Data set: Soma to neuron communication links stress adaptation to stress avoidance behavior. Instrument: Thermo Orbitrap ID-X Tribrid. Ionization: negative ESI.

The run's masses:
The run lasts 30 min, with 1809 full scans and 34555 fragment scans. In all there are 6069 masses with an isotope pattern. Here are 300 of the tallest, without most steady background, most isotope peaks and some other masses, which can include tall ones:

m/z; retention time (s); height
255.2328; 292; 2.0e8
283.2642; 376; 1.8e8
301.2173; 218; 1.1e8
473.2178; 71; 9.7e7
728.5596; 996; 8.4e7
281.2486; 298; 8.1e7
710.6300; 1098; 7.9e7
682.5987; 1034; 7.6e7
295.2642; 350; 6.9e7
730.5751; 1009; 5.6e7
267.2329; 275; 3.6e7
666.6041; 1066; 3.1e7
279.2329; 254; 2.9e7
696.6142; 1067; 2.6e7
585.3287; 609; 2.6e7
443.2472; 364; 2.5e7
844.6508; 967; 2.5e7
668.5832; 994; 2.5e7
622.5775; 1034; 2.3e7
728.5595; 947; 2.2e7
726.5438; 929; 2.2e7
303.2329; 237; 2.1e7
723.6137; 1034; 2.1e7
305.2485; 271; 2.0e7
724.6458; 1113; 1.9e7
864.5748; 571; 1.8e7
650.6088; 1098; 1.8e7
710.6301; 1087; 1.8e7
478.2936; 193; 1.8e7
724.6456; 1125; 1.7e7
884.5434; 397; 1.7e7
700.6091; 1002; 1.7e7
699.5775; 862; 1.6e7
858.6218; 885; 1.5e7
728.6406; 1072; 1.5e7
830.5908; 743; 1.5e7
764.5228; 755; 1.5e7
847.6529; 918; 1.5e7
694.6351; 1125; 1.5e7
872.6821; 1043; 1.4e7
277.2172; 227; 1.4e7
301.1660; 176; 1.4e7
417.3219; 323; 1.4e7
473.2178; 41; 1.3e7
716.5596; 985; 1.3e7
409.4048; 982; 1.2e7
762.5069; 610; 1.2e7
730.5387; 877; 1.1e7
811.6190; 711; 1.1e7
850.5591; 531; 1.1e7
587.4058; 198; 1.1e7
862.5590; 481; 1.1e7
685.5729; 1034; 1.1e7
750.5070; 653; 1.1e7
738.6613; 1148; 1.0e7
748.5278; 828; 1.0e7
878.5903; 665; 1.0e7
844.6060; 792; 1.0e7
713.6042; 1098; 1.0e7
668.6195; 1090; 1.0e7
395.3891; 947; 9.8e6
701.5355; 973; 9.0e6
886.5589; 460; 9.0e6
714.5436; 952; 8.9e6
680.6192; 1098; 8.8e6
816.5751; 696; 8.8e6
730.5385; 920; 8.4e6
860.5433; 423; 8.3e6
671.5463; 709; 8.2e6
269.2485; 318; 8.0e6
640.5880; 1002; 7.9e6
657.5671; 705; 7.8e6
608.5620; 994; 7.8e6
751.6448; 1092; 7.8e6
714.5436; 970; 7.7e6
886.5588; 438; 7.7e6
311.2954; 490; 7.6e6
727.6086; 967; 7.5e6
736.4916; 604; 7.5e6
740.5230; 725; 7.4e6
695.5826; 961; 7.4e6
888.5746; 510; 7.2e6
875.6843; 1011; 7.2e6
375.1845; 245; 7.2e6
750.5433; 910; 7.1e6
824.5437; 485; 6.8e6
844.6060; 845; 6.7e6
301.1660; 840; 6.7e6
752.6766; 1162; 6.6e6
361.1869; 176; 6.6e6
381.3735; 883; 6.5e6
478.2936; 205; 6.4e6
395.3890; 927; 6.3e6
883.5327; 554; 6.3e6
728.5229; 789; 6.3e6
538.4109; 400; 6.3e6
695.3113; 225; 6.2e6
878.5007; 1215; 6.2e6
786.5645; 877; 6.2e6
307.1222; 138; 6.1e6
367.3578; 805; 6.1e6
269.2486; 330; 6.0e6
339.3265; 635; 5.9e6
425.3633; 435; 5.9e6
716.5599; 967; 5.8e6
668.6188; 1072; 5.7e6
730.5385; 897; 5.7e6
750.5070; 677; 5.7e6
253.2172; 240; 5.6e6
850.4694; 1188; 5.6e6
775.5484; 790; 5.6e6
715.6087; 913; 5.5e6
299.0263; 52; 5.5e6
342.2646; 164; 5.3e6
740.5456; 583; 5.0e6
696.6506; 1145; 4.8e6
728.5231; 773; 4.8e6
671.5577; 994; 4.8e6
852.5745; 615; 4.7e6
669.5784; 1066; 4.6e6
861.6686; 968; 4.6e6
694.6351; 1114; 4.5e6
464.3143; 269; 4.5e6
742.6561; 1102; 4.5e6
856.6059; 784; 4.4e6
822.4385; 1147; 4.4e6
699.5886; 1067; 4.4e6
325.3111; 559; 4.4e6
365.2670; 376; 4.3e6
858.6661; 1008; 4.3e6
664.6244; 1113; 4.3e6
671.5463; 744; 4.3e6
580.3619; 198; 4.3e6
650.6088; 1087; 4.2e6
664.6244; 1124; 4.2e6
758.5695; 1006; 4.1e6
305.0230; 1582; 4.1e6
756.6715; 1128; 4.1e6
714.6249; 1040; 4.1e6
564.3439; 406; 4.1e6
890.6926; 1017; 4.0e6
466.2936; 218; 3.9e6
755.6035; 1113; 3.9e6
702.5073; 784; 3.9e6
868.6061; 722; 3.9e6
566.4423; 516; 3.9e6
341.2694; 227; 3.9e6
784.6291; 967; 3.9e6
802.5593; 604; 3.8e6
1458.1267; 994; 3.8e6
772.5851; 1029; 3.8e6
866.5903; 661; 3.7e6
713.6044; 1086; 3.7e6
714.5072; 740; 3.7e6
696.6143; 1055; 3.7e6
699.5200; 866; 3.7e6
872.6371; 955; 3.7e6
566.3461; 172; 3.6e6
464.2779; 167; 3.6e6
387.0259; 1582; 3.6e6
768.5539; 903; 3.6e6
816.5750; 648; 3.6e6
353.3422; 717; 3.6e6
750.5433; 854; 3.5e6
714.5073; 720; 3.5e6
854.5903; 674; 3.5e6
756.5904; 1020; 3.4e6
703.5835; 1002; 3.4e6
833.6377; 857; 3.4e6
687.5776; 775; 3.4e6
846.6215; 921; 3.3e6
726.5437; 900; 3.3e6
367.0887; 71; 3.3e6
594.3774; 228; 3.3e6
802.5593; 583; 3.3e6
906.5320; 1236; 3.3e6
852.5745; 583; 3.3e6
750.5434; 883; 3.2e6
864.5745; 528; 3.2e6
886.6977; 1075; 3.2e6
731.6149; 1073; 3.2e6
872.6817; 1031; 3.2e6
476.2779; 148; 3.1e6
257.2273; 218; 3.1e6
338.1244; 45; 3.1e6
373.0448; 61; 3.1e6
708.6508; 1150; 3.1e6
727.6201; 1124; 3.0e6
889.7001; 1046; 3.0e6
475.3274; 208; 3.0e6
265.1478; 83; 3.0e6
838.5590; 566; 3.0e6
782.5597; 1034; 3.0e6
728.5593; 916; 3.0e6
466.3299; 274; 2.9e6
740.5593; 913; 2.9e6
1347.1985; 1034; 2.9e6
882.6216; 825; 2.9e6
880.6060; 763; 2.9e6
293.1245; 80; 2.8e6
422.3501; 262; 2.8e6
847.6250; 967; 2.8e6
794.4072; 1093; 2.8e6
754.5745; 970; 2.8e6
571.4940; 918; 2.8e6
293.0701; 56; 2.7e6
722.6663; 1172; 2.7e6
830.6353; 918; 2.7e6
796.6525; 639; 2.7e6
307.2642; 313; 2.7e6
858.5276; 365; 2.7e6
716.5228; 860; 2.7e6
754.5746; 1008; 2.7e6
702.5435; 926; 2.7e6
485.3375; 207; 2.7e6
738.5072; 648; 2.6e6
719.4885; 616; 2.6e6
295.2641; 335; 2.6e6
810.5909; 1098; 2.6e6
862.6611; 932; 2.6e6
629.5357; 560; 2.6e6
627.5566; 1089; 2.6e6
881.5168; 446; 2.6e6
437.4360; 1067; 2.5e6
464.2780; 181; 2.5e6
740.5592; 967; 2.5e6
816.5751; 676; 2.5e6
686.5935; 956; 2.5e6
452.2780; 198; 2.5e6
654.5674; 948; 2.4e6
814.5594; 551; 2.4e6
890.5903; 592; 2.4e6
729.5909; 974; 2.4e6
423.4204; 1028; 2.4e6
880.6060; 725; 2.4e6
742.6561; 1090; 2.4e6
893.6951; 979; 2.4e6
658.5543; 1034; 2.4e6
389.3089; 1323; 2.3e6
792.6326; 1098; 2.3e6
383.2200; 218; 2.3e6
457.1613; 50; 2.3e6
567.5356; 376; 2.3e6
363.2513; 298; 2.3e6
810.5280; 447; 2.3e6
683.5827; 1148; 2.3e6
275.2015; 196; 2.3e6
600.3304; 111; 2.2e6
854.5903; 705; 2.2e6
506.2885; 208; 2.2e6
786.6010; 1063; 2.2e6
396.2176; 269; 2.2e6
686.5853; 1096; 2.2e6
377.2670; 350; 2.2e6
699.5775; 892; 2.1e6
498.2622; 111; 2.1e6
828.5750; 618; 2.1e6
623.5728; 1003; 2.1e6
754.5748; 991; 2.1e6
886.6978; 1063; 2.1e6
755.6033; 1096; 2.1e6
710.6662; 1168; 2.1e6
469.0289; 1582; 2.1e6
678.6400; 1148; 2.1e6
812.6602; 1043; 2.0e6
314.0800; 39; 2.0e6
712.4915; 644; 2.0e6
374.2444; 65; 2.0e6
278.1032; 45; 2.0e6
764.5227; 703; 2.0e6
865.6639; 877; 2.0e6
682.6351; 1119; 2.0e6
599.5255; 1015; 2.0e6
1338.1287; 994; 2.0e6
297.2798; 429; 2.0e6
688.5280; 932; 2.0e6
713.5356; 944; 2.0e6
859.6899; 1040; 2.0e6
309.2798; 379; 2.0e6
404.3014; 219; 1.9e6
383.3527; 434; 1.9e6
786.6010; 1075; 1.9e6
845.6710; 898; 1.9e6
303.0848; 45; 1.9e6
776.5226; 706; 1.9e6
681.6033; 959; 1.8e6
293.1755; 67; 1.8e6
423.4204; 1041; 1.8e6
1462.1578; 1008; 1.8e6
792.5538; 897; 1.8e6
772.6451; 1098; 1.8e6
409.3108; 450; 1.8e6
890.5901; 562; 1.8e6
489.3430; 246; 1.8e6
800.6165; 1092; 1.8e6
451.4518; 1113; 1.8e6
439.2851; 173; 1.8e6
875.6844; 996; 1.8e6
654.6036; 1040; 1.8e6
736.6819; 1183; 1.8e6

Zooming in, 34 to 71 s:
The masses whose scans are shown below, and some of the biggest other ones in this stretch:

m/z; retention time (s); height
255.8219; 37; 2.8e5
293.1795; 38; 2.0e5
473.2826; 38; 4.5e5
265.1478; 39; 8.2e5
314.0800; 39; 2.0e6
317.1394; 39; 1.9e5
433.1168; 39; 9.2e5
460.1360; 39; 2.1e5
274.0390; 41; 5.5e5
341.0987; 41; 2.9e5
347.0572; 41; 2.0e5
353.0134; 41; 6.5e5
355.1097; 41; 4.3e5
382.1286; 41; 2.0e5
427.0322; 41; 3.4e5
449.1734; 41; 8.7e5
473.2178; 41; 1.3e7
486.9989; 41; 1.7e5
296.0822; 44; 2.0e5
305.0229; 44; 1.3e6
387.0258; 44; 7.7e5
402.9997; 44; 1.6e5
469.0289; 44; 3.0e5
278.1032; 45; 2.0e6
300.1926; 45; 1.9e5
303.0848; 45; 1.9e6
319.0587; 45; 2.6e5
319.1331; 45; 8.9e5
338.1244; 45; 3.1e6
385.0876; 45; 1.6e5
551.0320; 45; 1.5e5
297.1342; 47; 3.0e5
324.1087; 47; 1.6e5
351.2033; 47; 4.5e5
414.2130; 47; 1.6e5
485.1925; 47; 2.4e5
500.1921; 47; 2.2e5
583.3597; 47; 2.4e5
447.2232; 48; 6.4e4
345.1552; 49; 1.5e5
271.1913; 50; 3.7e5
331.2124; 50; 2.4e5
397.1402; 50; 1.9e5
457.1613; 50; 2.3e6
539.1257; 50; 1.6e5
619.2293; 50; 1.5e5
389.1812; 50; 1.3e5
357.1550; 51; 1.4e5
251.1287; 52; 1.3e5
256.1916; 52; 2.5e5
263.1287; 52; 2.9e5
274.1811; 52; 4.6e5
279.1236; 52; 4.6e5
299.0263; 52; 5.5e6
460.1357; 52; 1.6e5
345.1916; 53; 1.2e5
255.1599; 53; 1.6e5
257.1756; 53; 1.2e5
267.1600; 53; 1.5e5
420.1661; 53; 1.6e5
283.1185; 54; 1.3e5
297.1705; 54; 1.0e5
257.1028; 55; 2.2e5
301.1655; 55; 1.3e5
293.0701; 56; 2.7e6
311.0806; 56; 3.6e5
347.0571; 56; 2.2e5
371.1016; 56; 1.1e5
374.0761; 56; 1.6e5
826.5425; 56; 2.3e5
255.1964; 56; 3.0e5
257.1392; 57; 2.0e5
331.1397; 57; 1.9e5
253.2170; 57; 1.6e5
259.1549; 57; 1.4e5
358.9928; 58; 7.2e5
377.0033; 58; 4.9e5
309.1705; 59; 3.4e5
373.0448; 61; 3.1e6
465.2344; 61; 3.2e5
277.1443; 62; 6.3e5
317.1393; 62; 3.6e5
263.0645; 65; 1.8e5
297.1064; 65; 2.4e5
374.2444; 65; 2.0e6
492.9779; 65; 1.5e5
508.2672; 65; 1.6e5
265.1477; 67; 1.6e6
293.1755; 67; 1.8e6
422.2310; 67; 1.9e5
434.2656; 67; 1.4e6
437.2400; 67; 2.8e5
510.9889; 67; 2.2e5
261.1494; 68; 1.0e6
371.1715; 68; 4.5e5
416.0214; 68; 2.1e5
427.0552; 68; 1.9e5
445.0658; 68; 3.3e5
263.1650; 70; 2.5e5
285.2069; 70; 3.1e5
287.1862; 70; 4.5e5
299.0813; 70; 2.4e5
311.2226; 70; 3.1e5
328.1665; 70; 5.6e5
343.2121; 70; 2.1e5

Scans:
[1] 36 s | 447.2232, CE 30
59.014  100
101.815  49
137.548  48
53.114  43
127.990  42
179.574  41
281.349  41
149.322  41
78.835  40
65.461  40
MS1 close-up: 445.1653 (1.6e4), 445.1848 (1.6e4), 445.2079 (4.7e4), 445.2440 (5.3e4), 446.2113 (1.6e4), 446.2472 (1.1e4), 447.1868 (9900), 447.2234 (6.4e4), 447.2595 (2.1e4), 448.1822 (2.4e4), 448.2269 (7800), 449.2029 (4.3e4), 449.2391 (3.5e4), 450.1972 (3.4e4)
Best ion formula, uncertain: C21H35O10-. This scan alone may not settle the call. Much of the strong signal is not assigned to this ion.

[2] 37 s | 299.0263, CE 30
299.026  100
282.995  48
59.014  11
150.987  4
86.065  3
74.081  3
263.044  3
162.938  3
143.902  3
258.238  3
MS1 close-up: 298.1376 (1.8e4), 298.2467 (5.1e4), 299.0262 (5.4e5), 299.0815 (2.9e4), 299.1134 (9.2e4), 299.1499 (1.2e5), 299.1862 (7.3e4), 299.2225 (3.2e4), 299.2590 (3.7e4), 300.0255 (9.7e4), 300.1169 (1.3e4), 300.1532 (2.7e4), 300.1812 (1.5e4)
Tentative formulas, best first: C9H7N4O8- 0.81. If right, neutral C9H8N4O8, [M-H]-. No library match.

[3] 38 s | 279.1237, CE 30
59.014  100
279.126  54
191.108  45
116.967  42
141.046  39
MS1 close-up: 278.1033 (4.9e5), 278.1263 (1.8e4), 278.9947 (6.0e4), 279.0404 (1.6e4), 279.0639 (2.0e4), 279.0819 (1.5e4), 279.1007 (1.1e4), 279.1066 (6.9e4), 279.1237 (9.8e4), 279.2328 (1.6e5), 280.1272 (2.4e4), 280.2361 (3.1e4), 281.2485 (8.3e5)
Best ion formula, uncertain: C15H19O5-. Confidence 0.89. The spectrum may be mixed.
Assigned peaks: m/z 59.014 C2H3O2-; m/z 191.108 C12H15O2- loss of C3H4O3; m/z 279.126 C15H19O5- precursor

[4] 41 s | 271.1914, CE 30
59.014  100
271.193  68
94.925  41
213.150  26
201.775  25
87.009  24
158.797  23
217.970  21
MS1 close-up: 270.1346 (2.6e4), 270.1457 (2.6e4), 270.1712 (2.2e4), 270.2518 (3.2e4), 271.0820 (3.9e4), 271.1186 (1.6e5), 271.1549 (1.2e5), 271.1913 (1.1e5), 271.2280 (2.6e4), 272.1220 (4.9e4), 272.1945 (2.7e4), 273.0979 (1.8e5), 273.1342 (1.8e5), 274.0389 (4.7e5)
The ion is C15H27O4-. This scan alone may not settle the call. Confidence 0.91. The spectrum may be mixed.
Assigned peaks: m/z 59.014 C2H3O2-; m/z 87.009 C3H3O3-; m/z 213.150 C12H21O3- loss of C3H6O; m/z 271.193 C15H27O4- precursor

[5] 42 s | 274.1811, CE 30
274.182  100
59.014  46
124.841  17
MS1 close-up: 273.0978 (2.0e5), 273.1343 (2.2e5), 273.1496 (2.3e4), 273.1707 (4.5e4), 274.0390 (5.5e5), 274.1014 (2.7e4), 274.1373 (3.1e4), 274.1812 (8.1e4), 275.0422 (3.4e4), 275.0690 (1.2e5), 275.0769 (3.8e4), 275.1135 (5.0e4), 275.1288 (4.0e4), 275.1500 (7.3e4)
Best ion formula, uncertain: C17H24NO2-. This scan alone may not settle the call. Confidence 0.71. The spectrum may be mixed.
Assigned peaks: m/z 59.014 C2H3O2-; m/z 274.182 C17H24NO2- precursor

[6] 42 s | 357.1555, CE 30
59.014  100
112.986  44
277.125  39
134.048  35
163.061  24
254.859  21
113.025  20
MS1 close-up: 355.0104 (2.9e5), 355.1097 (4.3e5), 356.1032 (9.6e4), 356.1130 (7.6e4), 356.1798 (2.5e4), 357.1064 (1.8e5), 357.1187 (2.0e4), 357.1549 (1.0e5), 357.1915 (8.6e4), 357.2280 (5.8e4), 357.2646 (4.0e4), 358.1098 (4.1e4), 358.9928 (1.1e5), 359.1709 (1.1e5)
Best ion formula, uncertain: C17H25O8-. This scan alone may not settle the call. Confidence 0.88. The spectrum may be mixed.
Assigned peaks: m/z 59.014 C2H3O2-; m/z 113.025 C5H5O3-; m/z 163.061 C6H11O5-

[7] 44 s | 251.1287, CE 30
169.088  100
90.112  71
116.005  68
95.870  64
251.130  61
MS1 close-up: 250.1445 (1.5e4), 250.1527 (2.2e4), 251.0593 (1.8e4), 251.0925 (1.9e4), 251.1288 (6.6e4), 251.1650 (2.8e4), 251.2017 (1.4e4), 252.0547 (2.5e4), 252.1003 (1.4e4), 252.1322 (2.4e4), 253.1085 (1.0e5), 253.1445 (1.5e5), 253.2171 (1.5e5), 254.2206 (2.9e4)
Best ion formula, uncertain: C14H19O4-. This scan alone may not settle the call. The spectrum may be mixed.

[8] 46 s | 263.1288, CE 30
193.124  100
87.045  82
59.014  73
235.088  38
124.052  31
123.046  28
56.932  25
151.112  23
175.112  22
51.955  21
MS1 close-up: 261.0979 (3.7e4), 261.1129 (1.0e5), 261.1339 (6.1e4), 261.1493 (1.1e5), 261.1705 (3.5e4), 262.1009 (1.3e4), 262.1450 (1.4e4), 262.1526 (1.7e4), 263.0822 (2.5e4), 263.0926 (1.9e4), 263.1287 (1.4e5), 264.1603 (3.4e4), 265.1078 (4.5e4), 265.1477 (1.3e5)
The ion is C15H19O4-. Confidence 0.99.
Assigned peaks: m/z 59.014 C2H3O2-; m/z 87.045 C4H7O2-; m/z 123.046 C7H7O2-; m/z 124.052 C7H8O2-•; m/z 151.112 C10H15O-; m/z 175.112 C12H15O- loss of C3H4O3; m/z 193.124 C12H17O2- loss of C3H2O2

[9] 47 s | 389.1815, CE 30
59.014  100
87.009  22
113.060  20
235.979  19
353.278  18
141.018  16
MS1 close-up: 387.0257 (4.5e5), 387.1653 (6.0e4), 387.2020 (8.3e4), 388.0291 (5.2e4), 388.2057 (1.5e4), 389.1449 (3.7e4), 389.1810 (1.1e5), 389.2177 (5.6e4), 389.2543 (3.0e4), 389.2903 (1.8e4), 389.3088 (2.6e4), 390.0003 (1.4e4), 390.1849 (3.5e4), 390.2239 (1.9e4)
The ion is C18H29O9-. Confidence 0.98.
Assigned peaks: m/z 59.014 C2H3O2-; m/z 87.009 C3H3O3-; m/z 113.060 C6H9O2-

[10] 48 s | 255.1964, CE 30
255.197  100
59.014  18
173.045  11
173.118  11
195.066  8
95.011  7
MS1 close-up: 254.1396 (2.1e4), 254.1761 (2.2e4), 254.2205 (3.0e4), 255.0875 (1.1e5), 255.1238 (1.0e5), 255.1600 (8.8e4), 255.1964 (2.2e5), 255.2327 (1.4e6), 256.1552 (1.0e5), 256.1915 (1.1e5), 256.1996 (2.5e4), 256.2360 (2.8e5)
The ion is C15H27O3-. Confidence 0.92.
Assigned peaks: m/z 59.014 C2H3O2-; m/z 173.118 C9H17O3- loss of C6H10; m/z 255.197 C15H27O3- precursor
Ranked candidates for C15H28O3 [M-H]-: CC1CCC(CCCC(C)(O)CC(=O)O)C1(C)C 0.18; other 0.82

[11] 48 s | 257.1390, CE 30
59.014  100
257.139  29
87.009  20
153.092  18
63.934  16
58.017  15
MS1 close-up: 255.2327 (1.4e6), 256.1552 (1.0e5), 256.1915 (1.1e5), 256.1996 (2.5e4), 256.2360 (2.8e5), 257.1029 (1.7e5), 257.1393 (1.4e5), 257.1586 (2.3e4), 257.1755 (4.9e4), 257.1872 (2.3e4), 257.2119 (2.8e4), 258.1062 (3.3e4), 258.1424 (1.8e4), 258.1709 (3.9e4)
The ion is C13H21O5-. Confidence 0.97.
Assigned peaks: m/z 59.014 C2H3O2-; m/z 87.009 C3H3O3-; m/z 153.092 C9H13O2-; m/z 257.139 C13H21O5- precursor

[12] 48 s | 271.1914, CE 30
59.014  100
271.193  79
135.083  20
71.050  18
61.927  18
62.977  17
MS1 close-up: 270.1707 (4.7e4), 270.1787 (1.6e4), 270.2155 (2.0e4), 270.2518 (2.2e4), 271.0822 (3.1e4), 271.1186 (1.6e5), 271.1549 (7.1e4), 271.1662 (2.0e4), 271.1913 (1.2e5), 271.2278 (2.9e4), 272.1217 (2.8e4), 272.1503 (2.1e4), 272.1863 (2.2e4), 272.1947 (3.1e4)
The ion is C15H27O4-. Confidence 0.93.
Assigned peaks: m/z 59.014 C2H3O2-; m/z 71.050 C4H7O-; m/z 271.193 C15H27O4- precursor

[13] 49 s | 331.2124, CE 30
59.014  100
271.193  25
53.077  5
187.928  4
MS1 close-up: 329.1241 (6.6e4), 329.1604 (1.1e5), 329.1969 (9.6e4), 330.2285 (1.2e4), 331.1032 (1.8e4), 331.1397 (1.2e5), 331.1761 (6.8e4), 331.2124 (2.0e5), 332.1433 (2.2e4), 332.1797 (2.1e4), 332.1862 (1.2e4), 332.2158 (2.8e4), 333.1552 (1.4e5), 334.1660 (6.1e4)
The ion is C17H31O6-. Confidence 0.99.
Assigned peaks: m/z 59.014 C2H3O2-

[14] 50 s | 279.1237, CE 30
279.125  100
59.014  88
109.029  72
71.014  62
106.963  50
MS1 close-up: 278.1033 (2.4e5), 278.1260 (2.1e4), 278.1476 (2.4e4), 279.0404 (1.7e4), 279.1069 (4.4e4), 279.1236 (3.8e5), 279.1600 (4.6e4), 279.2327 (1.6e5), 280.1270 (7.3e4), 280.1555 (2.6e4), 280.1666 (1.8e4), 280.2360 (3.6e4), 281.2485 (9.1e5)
The ion is C15H19O5-. Confidence 0.94.
Assigned peaks: m/z 59.014 C2H3O2-; m/z 71.014 C3H3O2-; m/z 109.029 C6H5O2-; m/z 279.125 C15H19O5- precursor

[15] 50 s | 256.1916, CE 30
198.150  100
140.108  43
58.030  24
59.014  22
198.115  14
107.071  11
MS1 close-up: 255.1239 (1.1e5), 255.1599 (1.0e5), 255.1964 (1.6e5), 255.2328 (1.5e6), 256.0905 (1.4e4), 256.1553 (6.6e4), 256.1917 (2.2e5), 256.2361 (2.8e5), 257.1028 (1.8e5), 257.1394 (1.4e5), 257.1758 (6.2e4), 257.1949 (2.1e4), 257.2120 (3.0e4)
The ion is C14H26NO3-. Confidence 0.91.
Assigned peaks: m/z 58.030 C2H4NO-; m/z 59.014 C2H3O2-; m/z 107.071 C4H11O3-; m/z 140.108 C8H14NO-; m/z 198.150 C11H20NO2- loss of C3H6O

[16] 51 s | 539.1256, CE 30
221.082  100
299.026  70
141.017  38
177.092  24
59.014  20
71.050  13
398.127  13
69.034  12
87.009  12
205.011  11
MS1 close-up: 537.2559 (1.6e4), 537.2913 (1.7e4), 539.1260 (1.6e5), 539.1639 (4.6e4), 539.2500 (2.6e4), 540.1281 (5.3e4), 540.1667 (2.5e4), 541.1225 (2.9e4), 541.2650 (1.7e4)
No confident formula. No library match.

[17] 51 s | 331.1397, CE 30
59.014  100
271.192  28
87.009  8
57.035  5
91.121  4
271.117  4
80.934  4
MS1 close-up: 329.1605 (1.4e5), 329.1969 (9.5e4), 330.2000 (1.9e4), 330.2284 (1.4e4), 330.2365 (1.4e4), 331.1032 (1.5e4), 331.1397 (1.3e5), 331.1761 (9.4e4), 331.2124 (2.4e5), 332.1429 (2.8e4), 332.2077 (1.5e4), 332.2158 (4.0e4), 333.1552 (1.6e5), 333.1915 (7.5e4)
The ion is C15H23O8-. Confidence 0.99.
Assigned peaks: m/z 57.035 C3H5O-; m/z 59.014 C2H3O2-; m/z 87.009 C3H3O3-

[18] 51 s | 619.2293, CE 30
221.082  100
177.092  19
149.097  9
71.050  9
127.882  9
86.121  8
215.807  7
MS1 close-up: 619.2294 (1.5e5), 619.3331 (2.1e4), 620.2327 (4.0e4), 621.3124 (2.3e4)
Tentative formulas, best first: C33H35N2O10- 0.22. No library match.

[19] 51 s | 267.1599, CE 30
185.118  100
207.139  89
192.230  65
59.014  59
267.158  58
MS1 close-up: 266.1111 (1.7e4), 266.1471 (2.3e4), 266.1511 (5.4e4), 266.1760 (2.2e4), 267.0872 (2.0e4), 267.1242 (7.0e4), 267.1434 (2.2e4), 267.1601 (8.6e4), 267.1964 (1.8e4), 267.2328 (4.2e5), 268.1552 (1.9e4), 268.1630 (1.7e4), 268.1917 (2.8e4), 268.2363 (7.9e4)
The ion is C15H23O4-. Confidence 0.98.
Assigned peaks: m/z 59.014 C2H3O2-; m/z 185.118 C10H17O3- loss of C5H6O; m/z 207.139 C13H19O2- loss of C2H4O2; m/z 267.158 C15H23O4- precursor

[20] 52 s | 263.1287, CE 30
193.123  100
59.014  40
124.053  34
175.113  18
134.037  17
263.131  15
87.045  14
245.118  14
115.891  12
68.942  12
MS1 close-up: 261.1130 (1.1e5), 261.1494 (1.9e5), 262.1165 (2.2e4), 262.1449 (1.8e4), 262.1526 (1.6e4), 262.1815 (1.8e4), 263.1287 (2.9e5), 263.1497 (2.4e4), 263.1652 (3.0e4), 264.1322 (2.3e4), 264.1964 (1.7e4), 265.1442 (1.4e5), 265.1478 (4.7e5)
The ion is C15H19O4-. Confidence 0.99.
Assigned peaks: m/z 59.014 C2H3O2-; m/z 87.045 C4H7O2-; m/z 124.053 C7H8O2-•; m/z 134.037 C8H6O2-•; m/z 175.113 C12H15O- loss of C3H4O3; m/z 193.123 C12H17O2- loss of C3H2O2; m/z 245.118 C15H17O3- loss of H2O; m/z 263.131 C15H19O4- precursor

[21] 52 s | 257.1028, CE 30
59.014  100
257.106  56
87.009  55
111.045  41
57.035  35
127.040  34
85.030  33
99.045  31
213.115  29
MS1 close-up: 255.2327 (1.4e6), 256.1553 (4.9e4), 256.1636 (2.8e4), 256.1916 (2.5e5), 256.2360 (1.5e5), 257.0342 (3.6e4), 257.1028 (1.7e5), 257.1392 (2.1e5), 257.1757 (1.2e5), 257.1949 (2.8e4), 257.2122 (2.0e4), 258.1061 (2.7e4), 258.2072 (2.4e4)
The ion is C12H17O6-. Confidence 0.99.
Assigned peaks: m/z 57.035 C3H5O-; m/z 59.014 C2H3O2-; m/z 85.030 C4H5O2-; m/z 87.009 C3H3O3-; m/z 99.045 C5H7O2-; m/z 111.045 C6H7O2-; m/z 127.040 C6H7O3-; m/z 257.106 C12H17O6- precursor

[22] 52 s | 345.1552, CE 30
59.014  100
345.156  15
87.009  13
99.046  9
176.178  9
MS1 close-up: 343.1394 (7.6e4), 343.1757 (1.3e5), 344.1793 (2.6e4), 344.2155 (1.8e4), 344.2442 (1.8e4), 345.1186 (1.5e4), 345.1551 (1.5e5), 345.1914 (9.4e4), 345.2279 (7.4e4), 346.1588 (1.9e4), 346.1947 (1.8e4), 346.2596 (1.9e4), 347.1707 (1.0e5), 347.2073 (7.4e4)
The ion is C16H25O8-. Confidence 0.92.
Assigned peaks: m/z 59.014 C2H3O2-; m/z 87.009 C3H3O3-; m/z 99.046 C5H7O2-; m/z 345.156 C16H25O8- precursor

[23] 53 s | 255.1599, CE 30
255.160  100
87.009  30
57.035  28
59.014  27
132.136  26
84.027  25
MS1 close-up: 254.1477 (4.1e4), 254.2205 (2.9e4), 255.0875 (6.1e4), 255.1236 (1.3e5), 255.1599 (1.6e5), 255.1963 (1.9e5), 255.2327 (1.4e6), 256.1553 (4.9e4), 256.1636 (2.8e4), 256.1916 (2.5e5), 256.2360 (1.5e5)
The ion is C14H23O4-. Confidence 0.97.
Assigned peaks: m/z 57.035 C3H5O-; m/z 59.014 C2H3O2-; m/z 87.009 C3H3O3-; m/z 255.160 C14H23O4- precursor

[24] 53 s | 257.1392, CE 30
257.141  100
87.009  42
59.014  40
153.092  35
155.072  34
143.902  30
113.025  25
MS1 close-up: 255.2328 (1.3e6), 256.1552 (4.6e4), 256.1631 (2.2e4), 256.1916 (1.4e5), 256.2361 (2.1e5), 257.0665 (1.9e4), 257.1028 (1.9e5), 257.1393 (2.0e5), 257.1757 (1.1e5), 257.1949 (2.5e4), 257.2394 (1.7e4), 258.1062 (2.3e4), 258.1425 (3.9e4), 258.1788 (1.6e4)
The ion is C13H21O5-. Confidence 0.96.
Assigned peaks: m/z 59.014 C2H3O2-; m/z 87.009 C3H3O3-; m/z 113.025 C5H5O3-; m/z 153.092 C9H13O2-; m/z 155.072 C8H11O3-; m/z 257.141 C13H21O5- precursor

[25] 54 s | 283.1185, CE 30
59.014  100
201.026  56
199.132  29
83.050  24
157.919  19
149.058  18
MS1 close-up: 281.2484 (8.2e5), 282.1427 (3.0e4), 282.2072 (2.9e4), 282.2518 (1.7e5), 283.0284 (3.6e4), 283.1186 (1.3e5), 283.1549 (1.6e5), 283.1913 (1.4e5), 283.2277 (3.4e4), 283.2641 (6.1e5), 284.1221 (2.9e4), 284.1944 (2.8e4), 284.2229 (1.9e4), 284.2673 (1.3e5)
The ion is C14H19O6-. This ion alone may not settle the call. Confidence 0.94.
Assigned peaks: m/z 59.014 C2H3O2-; m/z 83.050 C5H7O-

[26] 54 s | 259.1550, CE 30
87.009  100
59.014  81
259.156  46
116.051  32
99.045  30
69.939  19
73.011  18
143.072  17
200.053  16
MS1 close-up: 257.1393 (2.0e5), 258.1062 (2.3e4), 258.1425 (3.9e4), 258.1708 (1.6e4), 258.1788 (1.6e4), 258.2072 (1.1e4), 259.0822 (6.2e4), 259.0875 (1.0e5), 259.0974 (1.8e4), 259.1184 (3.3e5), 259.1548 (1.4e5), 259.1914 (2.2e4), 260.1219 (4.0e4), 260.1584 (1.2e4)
The ion is C13H23O5-. Confidence 1.00.
Assigned peaks: m/z 59.014 C2H3O2-; m/z 87.009 C3H3O3-; m/z 99.045 C5H7O2-; m/z 143.072 C7H11O3-; m/z 259.156 C13H23O5- precursor

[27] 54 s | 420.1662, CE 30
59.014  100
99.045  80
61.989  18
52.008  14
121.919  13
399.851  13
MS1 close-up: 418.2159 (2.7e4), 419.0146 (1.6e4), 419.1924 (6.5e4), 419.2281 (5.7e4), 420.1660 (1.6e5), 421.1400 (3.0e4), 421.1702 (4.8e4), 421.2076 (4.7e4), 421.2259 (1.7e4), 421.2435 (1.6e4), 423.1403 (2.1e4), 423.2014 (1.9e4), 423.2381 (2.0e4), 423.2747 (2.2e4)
Tentative formulas, best first: C21H26NO8- 0.84. If C21H26NO8-: assigned ions: 99.045 C5H7O2-, 59.014 C2H3O2-. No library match.

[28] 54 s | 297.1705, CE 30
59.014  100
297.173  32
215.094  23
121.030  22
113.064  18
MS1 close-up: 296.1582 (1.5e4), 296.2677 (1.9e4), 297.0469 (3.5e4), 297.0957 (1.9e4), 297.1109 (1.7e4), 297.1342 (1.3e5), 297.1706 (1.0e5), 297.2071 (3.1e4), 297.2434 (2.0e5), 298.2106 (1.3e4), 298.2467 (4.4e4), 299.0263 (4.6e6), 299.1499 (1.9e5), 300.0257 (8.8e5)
The ion is C16H25O5-. Confidence 0.94.
Assigned peaks: m/z 59.014 C2H3O2-; m/z 121.030 C7H5O2-; m/z 297.173 C16H25O5- precursor

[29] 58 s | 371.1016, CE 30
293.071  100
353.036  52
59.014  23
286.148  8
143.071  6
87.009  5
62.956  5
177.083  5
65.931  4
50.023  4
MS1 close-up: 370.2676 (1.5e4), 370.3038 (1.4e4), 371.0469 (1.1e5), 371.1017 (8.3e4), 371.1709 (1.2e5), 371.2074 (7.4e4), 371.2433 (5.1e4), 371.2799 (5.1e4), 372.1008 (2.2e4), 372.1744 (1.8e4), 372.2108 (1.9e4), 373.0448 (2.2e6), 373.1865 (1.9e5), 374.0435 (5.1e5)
No confident formula. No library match. The spectrum may be mixed.

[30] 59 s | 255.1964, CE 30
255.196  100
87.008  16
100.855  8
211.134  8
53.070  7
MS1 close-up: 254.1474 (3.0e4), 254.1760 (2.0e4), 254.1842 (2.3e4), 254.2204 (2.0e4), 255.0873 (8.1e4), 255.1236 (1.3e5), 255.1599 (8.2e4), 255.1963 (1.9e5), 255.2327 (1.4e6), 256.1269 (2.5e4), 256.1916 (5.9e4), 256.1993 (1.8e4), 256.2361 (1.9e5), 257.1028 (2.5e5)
The ion is C15H27O3-. Confidence 0.91.
Assigned peaks: m/z 87.008 C3H3O3-; m/z 211.134 C12H19O3- loss of C3H8; m/z 255.196 C15H27O3- precursor

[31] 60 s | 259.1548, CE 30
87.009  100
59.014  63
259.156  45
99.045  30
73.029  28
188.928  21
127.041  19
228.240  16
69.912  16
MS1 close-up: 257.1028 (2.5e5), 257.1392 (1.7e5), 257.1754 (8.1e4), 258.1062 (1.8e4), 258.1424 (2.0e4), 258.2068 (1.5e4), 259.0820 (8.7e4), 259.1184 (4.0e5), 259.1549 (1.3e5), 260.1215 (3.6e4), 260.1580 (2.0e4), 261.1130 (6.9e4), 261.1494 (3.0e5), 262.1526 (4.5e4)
The ion is C13H23O5-. Confidence 0.99.
Assigned peaks: m/z 59.014 C2H3O2-; m/z 73.029 C3H5O2-; m/z 87.009 C3H3O3-; m/z 99.045 C5H7O2-; m/z 127.041 C6H7O3-; m/z 259.156 C13H23O5- precursor

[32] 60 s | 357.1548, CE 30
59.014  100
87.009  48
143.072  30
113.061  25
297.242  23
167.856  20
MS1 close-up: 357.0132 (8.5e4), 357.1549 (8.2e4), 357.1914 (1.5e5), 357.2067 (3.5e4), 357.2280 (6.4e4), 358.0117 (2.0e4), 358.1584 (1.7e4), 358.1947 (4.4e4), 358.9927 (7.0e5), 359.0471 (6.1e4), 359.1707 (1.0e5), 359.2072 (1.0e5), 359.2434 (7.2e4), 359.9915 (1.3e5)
The ion is C17H25O8-. Confidence 0.96.
Assigned peaks: m/z 59.014 C2H3O2-; m/z 87.009 C3H3O3-; m/z 113.061 C6H9O2-; m/z 143.072 C7H11O3-

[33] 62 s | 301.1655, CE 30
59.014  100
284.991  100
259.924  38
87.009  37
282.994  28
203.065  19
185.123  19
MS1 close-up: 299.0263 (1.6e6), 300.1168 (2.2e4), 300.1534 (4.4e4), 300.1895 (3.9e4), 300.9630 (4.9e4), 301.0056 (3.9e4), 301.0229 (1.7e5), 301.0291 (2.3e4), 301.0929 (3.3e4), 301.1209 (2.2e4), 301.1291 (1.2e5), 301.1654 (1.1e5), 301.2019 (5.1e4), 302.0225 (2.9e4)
Best ion formula, uncertain: C15H25O6-. The spectrum may be mixed.

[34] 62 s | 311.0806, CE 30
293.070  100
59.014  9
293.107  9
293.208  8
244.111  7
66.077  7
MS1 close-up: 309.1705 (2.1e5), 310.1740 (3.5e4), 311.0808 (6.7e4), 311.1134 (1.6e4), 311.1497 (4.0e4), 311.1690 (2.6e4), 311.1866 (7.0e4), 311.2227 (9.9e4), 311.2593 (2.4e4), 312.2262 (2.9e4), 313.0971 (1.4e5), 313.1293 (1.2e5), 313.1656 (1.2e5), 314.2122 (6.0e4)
Precursor loses H2O to 293.070. No confident formula. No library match. The spectrum may be mixed.

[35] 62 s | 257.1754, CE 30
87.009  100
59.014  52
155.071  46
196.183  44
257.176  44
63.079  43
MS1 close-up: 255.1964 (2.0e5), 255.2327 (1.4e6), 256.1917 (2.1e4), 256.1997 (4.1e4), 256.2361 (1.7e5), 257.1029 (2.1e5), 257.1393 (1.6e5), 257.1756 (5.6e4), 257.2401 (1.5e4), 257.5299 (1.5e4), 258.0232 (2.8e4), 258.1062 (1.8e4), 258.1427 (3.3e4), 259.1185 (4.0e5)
The ion is C14H25O4-. Confidence 0.98.
Assigned peaks: m/z 59.014 C2H3O2-; m/z 87.009 C3H3O3-; m/z 155.071 C8H11O3-; m/z 257.176 C14H25O4- precursor

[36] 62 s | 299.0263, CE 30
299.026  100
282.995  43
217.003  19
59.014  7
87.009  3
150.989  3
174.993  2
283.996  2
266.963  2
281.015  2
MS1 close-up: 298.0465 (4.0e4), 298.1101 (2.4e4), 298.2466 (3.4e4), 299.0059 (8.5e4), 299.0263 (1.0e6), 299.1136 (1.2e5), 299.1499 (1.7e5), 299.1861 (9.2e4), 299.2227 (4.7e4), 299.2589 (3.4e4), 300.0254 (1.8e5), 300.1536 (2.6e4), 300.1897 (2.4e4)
No confident formula. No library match.

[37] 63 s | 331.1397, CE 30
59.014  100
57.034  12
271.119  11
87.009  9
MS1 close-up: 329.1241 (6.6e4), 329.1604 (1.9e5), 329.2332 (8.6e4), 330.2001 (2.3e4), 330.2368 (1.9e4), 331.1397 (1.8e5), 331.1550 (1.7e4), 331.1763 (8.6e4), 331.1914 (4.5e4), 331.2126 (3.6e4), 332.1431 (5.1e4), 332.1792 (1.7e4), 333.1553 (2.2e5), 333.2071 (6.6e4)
The ion is C15H23O8-. Confidence 0.99.
Assigned peaks: m/z 57.034 C3H5O-; m/z 59.014 C2H3O2-; m/z 87.009 C3H3O3-; m/z 271.119 C13H19O6- loss of C2H4O2

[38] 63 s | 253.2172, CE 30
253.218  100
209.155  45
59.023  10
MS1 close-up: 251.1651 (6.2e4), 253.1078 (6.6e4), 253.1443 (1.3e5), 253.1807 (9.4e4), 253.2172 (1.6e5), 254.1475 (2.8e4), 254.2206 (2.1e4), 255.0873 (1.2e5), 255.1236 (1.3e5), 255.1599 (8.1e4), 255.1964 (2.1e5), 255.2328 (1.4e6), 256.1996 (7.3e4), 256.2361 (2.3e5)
The ion is C16H29O2-. This scan alone may not settle the call. Confidence 0.98. The spectrum may be mixed.
Assigned peaks: m/z 209.155 C13H21O2- loss of C3H8; m/z 253.218 C16H29O2- precursor

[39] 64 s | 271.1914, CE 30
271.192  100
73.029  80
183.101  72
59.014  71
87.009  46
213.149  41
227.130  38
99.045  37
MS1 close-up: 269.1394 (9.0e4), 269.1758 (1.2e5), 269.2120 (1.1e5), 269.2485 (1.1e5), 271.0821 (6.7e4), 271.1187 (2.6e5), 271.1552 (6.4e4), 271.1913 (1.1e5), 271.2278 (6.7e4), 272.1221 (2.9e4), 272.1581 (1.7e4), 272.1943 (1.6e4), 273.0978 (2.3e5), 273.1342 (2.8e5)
The ion is C15H27O4-. Confidence 1.00.
Assigned peaks: m/z 59.014 C2H3O2-; m/z 73.029 C3H5O2-; m/z 87.009 C3H3O3-; m/z 99.045 C5H7O2-; m/z 213.149 C12H21O3- loss of C3H6O; m/z 227.130 C12H19O4- loss of C3H8; m/z 271.192 C15H27O4- precursor

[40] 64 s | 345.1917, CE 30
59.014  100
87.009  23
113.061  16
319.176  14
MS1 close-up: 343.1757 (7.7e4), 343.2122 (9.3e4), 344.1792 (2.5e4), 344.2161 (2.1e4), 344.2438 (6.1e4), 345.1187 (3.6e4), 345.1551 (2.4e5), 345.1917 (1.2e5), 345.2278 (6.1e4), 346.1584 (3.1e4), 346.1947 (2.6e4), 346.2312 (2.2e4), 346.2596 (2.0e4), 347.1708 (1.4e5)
The ion is C17H29O7-. Confidence 0.97.
Assigned peaks: m/z 59.014 C2H3O2-; m/z 87.009 C3H3O3-; m/z 113.061 C6H9O2-; m/z 319.176 C15H27O7- loss of C2H2

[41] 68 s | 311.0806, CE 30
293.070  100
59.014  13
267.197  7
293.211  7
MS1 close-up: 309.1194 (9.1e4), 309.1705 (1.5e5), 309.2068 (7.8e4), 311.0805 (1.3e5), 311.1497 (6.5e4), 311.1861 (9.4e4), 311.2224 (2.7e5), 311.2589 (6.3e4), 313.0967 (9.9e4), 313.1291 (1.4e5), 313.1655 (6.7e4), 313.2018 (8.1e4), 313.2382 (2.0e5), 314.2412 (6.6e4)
Precursor loses H2O to 293.070. No confident formula. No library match. The spectrum may be mixed.

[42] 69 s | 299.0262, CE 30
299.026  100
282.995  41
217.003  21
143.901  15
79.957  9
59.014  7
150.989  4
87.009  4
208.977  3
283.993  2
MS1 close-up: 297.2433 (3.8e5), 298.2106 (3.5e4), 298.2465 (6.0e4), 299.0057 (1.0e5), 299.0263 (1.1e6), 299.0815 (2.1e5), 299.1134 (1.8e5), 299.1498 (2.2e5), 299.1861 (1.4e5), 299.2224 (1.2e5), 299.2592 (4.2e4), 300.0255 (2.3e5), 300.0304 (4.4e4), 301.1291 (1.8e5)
No confident formula. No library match.

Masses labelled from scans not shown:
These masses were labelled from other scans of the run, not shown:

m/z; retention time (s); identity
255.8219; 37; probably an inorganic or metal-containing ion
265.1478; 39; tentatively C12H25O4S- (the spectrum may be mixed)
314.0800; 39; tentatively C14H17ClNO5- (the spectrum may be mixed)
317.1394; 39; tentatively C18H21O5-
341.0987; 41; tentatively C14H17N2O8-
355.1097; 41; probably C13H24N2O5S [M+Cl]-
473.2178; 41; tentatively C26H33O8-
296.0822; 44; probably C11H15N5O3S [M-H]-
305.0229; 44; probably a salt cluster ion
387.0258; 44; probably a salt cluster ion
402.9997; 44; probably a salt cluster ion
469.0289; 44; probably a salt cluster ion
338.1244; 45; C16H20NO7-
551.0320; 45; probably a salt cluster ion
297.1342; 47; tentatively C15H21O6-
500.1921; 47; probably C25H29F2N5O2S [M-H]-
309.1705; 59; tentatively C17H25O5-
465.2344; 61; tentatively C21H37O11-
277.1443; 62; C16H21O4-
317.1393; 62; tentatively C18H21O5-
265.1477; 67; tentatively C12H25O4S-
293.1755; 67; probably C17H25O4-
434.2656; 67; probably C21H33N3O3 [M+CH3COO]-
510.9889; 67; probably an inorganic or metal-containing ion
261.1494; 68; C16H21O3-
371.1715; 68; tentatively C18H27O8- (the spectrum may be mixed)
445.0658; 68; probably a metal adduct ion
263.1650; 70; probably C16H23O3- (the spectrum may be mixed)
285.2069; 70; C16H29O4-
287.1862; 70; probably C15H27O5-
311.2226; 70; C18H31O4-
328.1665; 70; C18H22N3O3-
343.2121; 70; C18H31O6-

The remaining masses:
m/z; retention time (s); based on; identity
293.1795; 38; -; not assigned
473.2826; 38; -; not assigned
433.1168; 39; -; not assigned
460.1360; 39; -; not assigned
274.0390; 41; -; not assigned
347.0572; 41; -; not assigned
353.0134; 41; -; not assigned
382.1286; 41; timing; probably [M+NO3]- of the molecule that gives 355.1097 (C13H24N2O5S)
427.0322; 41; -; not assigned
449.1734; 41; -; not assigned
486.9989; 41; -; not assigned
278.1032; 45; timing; probably [M-H]- of the molecule that gives 338.1244 (C14H17NO5)
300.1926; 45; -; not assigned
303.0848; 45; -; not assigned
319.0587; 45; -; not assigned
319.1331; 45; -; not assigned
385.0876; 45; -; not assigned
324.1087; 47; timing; probably [M+HCOO]- of the molecule that gives 338.1244 (C14H17NO5)
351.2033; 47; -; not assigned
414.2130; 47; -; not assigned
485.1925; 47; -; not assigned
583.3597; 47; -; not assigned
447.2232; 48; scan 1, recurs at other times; tentatively C21H35O10- (the spectrum may be mixed) (perhaps background, or a peak's tail)
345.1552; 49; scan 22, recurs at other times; C16H25O8- (perhaps background, or a peak's tail)
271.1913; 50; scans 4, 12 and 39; probably C15H27O4- (the spectrum may be mixed)
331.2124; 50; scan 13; C17H31O6-
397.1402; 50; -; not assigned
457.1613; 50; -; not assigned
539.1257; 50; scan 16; not assigned
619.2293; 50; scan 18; not assigned
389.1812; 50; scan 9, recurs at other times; C18H29O9- (perhaps background, or a peak's tail)
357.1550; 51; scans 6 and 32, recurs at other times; tentatively C17H25O8- (the spectrum may be mixed) (perhaps background, or a peak's tail)
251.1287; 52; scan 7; tentatively C14H19O4- (the spectrum may be mixed)
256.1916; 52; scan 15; C14H26NO3-
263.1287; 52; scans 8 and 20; C15H19O4-
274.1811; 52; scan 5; tentatively C17H24NO2- (the spectrum may be mixed)
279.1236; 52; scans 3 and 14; tentatively C15H19O5- (the spectrum may be mixed)
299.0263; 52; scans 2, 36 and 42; not assigned
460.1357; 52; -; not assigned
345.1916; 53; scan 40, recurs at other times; C17H29O7- (perhaps background, or a peak's tail)
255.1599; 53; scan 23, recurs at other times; C14H23O4- (perhaps background, or a peak's tail)
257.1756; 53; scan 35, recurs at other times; C14H25O4- (perhaps background, or a peak's tail)
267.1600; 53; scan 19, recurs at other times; C15H23O4- (perhaps background, or a peak's tail)
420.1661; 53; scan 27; not assigned
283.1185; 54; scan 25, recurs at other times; probably C14H19O6- (perhaps background, or a peak's tail)
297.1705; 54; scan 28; C16H25O5-
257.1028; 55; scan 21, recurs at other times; C12H17O6- (perhaps background, or a peak's tail)
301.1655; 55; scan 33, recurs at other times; tentatively C15H25O6- (the spectrum may be mixed) (perhaps background, or a peak's tail)
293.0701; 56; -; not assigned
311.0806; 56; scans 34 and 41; not assigned
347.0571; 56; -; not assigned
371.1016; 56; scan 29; not assigned
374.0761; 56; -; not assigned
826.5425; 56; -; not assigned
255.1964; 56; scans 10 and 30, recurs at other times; C15H27O3- (perhaps background, or a peak's tail)
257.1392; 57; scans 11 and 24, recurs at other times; C13H21O5- (perhaps background, or a peak's tail)
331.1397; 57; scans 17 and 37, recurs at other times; C15H23O8- (perhaps background, or a peak's tail)
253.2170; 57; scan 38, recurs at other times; probably C16H29O2- (the spectrum may be mixed) (perhaps background, or a peak's tail)
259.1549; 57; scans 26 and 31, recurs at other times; C13H23O5- (perhaps background, or a peak's tail)
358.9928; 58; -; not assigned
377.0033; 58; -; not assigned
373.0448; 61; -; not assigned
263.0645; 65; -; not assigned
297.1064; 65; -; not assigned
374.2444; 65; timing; probably [M-H]- of the molecule that gives 434.2656 (C21H33N3O3)
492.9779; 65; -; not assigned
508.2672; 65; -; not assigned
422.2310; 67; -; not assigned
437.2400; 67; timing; probably [M+NO3]- of the molecule that gives 434.2656 (C21H33N3O3)
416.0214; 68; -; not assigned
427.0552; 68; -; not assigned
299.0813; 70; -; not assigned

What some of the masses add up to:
- At 41 s, 2 masses probably come from one molecule, C13H24N2O5S: 355.1097 [M+Cl]- and 382.1286 [M+NO3]-.
- At 45 s, 3 masses probably come from one molecule, C14H17NO5: 338.1244 [M+CH3COO]-, 278.1032 [M-H]- and 324.1087 [M+HCOO]-.
- At 67 s, 3 masses probably come from one molecule, C21H33N3O3: 434.2656 [M+CH3COO]-, 374.2444 [M-H]- and 437.2400 [M+NO3]-.